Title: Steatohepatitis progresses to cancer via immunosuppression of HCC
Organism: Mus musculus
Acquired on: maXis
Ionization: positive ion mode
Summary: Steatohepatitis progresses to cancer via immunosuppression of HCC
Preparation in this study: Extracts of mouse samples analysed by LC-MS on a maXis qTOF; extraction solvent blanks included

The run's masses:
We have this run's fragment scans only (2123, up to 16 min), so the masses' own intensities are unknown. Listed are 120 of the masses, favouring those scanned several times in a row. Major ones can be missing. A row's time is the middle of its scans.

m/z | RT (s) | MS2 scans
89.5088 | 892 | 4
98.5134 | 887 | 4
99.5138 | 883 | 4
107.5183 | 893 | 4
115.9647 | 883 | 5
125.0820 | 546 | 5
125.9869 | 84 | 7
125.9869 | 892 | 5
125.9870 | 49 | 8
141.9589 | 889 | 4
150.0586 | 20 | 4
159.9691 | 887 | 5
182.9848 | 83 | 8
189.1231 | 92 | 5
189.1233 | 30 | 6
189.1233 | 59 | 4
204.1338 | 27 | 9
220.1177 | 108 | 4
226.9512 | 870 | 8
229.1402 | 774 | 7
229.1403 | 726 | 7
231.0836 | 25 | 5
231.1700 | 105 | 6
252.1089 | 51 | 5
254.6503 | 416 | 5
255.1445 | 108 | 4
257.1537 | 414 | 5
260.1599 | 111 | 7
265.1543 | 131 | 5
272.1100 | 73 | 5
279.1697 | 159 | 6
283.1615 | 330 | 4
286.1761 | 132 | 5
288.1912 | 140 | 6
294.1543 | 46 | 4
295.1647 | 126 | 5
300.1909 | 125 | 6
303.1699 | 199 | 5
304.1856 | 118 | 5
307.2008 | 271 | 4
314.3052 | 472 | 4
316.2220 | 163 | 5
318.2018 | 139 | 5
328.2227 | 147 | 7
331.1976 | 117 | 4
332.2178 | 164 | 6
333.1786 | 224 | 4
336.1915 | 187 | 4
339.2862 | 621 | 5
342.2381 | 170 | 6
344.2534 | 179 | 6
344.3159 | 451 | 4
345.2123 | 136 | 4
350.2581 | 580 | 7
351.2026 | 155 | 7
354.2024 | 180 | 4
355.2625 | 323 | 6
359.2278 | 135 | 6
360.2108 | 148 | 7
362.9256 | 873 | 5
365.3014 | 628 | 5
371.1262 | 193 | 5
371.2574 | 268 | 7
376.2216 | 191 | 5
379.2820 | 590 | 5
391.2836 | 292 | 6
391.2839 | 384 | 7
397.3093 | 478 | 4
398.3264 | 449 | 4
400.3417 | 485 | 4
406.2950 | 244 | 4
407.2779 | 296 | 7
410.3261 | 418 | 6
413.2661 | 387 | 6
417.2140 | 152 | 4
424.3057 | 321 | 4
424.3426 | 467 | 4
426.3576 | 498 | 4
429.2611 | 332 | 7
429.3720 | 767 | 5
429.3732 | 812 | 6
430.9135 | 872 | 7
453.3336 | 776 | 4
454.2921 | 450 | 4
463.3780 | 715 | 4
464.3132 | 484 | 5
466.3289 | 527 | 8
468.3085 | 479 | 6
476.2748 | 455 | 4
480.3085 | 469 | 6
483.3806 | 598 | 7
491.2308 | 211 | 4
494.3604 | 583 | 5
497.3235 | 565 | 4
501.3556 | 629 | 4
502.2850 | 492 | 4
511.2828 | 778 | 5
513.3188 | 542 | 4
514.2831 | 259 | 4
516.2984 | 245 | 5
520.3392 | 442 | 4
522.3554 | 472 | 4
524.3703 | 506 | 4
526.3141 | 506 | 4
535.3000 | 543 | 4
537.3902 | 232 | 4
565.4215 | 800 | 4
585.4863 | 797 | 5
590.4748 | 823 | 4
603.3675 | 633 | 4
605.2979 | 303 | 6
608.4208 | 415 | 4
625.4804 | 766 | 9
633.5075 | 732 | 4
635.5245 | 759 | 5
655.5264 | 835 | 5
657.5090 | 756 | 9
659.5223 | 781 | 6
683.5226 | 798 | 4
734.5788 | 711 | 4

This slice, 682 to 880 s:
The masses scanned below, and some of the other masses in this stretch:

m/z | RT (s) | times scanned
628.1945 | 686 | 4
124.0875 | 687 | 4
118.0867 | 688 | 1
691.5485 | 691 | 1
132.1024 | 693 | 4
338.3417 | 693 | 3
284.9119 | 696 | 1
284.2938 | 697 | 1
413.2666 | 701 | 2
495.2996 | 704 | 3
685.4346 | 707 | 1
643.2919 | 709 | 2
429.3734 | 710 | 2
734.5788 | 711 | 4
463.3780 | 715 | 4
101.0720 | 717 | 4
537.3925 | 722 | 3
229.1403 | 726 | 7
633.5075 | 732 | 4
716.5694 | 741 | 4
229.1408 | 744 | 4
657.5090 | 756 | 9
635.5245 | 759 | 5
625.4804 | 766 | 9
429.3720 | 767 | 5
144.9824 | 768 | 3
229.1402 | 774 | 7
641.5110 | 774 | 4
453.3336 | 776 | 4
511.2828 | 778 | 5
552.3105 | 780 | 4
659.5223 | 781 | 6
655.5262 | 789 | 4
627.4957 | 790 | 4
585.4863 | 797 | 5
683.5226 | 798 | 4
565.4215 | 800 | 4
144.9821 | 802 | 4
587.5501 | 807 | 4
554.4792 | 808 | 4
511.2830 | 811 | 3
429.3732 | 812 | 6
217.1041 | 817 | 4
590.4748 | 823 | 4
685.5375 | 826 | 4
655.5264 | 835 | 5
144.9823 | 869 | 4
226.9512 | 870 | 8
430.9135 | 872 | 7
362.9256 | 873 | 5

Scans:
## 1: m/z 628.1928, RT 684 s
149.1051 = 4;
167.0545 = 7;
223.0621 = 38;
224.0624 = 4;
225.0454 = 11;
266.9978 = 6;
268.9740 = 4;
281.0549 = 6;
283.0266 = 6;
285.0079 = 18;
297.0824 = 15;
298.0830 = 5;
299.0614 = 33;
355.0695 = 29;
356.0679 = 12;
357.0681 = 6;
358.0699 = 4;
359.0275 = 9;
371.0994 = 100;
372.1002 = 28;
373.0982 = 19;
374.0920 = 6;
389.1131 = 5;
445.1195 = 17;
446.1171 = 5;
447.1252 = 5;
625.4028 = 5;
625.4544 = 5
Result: Reads as siloxane background ion.

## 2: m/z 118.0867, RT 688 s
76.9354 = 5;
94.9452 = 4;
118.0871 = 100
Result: Best ion formula, uncertain: C5H12NO2+.

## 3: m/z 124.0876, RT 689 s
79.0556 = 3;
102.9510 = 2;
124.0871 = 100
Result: Best ion formula, uncertain: C6H10N3+. A better scan would help confirm this.

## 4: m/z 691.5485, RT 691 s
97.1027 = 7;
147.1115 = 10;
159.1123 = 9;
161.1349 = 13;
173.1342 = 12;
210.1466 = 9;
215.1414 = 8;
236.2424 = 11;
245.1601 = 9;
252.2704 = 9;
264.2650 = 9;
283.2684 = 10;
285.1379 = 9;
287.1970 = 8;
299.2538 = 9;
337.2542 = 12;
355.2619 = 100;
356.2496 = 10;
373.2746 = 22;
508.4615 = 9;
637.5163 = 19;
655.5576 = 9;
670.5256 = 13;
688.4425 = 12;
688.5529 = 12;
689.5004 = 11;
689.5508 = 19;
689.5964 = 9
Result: Best ion formula, uncertain: C42H75O7+. A better scan would help confirm this.

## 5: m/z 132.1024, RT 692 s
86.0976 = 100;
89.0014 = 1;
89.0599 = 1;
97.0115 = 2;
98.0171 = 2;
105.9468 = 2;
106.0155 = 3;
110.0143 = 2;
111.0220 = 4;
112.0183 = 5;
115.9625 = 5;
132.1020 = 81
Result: Ion C6H14NO2+, likely [M+H]+ of C6H13NO2; structure open. Class: Carboxylic acids and derivatives. A better scan would help confirm this.
Possible structures for C6H13NO2 [M+H]+ (probability):
  Leucine, CC(C)CC(N)C(=O)O, p=47%
  Isoleucine, CCC(C)C(N)C(=O)O, p=6%
  none of these, p=47%
Peak formulas, by exact mass:
  m/z 132.1020 precursor
  m/z 86.0976 C5H12N+ (CH2O2 lost)

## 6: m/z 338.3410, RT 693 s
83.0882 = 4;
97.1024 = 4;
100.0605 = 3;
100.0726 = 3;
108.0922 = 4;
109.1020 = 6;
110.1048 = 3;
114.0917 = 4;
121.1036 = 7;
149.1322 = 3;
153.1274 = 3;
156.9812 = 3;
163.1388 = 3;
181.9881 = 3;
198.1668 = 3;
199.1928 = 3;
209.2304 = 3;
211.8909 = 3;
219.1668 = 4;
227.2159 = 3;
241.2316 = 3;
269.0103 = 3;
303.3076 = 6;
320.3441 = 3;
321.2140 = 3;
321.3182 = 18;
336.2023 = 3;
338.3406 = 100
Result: Best ion formula, uncertain: C22H44NO+.

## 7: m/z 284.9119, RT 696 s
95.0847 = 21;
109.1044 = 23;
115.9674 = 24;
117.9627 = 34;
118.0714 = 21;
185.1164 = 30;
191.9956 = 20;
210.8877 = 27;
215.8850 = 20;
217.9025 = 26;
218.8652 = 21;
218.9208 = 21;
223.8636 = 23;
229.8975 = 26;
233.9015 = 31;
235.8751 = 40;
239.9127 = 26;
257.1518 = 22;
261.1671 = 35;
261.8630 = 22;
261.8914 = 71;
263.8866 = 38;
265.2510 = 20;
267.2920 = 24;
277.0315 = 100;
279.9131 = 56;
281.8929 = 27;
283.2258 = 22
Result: Reads as inorganic or metal-containing ion.

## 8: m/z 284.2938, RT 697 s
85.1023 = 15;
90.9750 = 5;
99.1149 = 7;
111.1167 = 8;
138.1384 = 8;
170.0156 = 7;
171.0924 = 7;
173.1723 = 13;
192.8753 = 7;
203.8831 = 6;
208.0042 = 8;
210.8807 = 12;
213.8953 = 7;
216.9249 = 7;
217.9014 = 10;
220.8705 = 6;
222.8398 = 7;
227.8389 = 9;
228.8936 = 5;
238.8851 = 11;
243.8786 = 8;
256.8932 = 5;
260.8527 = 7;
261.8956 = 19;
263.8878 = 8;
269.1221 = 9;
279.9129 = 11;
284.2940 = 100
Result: Best ion formula, uncertain: C18H38NO+.

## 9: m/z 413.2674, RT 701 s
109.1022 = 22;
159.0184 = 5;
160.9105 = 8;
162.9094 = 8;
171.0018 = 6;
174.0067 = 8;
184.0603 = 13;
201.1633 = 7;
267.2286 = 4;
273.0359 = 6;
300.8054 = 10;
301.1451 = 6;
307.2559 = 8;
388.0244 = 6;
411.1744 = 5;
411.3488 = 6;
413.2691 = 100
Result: Best ion formula, uncertain: C24H38NaO4+. A better scan would help confirm this.

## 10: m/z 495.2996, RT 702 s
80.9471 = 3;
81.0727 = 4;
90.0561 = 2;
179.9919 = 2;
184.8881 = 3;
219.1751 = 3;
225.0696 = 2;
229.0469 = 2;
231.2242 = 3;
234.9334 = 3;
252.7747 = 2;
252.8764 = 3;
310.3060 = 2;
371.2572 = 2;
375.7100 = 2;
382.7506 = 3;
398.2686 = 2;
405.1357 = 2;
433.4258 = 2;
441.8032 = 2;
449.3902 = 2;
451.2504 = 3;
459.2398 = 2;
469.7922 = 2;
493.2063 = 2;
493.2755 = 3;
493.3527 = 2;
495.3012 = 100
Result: The ion is C29H45NaO3P+. Another ion of the same compound would help confirm this.

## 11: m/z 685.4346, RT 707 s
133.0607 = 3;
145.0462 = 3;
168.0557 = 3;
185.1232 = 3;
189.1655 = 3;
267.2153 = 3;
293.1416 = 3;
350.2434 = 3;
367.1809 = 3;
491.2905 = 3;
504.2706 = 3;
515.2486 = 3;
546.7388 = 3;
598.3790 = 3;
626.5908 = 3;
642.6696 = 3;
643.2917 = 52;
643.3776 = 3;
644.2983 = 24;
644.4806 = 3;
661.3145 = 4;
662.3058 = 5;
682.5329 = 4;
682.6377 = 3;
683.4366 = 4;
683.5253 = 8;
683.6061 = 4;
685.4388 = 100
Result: The ion is C42H63NaO4P+. Another ion of the same compound would help confirm this.

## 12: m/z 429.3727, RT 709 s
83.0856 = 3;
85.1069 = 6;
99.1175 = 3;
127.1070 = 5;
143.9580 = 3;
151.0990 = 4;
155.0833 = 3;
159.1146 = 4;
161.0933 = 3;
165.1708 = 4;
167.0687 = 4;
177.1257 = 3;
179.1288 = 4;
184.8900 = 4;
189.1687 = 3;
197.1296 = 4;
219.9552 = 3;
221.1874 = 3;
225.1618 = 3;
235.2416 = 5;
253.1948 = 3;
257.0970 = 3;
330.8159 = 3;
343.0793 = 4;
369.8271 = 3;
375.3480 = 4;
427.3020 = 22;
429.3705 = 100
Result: Low-mass fragments fit 99.1175 C7H15+, 83.0856 C6H11+.

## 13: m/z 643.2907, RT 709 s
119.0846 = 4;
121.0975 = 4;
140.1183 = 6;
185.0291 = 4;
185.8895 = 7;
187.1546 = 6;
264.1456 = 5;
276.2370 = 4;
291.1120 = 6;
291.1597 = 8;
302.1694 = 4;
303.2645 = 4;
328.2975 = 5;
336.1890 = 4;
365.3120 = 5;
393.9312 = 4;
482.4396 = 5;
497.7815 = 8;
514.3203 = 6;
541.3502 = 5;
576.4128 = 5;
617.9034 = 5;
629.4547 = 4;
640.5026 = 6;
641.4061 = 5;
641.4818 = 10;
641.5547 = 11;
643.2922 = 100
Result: Best ion formula, uncertain: C33H50NaO7P2+. Another ion of the same compound would help confirm this.

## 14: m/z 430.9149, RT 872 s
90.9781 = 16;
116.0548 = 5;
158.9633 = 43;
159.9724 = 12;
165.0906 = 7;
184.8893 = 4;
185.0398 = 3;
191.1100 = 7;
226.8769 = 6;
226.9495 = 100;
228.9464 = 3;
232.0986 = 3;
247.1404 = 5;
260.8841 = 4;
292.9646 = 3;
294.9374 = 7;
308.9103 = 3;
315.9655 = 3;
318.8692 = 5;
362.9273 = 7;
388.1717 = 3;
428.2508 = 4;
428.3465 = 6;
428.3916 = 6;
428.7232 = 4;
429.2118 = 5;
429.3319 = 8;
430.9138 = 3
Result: Reads as salt cluster ion.

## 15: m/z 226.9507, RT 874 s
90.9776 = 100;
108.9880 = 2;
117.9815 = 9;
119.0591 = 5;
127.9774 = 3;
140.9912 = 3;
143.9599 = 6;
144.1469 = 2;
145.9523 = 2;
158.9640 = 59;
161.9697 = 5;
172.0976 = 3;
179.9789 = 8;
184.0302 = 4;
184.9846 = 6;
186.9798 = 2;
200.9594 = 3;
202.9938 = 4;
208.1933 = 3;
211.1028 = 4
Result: Reads as salt cluster ion.

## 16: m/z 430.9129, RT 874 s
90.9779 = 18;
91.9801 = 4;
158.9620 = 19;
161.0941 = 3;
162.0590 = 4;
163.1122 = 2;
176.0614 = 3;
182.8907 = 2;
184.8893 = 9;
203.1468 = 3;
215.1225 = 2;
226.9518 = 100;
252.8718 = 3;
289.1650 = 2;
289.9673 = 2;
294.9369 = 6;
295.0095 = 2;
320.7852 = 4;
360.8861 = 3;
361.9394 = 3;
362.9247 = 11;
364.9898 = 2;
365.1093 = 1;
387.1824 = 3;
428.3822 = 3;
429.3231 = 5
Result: Reads as salt cluster ion.

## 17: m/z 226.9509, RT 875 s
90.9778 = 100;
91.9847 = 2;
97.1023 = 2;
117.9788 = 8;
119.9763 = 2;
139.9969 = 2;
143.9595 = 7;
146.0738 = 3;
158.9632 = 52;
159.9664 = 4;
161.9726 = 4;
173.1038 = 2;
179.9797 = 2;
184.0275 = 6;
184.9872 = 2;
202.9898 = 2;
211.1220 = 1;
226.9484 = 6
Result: Reads as salt cluster ion.

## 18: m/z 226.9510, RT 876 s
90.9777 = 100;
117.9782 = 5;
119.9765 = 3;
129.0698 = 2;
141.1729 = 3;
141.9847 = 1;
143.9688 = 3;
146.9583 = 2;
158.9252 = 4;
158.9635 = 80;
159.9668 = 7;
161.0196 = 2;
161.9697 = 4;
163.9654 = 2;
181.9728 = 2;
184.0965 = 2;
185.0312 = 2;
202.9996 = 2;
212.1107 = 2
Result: Reads as salt cluster ion.

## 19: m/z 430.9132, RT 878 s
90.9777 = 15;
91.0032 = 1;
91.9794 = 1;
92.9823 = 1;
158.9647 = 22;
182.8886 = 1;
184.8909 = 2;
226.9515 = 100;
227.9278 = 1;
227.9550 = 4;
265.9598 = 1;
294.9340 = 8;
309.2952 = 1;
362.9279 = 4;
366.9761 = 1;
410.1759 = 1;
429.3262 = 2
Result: Reads as salt cluster ion.

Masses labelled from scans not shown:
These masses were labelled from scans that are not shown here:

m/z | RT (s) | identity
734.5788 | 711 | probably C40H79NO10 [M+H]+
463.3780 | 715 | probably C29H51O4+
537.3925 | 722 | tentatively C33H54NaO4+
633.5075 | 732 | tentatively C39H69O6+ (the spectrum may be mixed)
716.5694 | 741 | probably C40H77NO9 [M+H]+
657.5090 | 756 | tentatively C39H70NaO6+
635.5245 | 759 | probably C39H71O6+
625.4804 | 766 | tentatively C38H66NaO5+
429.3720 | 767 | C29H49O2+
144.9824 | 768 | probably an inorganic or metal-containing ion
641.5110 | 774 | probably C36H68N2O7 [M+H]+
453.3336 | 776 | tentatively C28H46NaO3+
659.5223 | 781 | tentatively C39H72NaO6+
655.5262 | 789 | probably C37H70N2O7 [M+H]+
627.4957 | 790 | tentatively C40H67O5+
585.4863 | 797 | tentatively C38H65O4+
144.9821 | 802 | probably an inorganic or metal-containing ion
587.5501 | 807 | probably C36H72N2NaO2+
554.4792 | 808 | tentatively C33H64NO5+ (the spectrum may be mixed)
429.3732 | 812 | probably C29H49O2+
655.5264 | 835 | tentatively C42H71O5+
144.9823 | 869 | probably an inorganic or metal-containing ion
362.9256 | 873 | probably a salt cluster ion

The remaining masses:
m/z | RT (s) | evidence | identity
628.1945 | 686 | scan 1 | probably a siloxane background ion
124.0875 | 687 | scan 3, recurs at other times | tentatively C6H10N3+ (perhaps background, or a peak's tail)
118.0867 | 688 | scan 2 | tentatively C5H12NO2+
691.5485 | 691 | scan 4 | tentatively C42H75O7+
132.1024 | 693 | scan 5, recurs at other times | probably C6H13NO2 [M+H]+ (perhaps background, or a peak's tail)
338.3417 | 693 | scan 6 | tentatively C22H44NO+
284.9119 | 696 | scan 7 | probably an inorganic or metal-containing ion
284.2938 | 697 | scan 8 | tentatively C18H38NO+
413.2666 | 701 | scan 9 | tentatively C24H38NaO4+
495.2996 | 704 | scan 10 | probably C29H45NaO3P+
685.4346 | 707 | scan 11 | probably C42H63NaO4P+
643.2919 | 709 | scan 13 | tentatively C33H50NaO7P2+
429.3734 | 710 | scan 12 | no label
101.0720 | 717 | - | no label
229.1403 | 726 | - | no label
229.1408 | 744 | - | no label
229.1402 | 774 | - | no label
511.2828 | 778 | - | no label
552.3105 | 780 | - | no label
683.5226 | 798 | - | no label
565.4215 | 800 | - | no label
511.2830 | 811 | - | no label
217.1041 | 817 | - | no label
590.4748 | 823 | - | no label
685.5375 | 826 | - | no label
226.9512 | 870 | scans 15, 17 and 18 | probably a salt cluster ion
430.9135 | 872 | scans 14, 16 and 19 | probably a salt cluster ion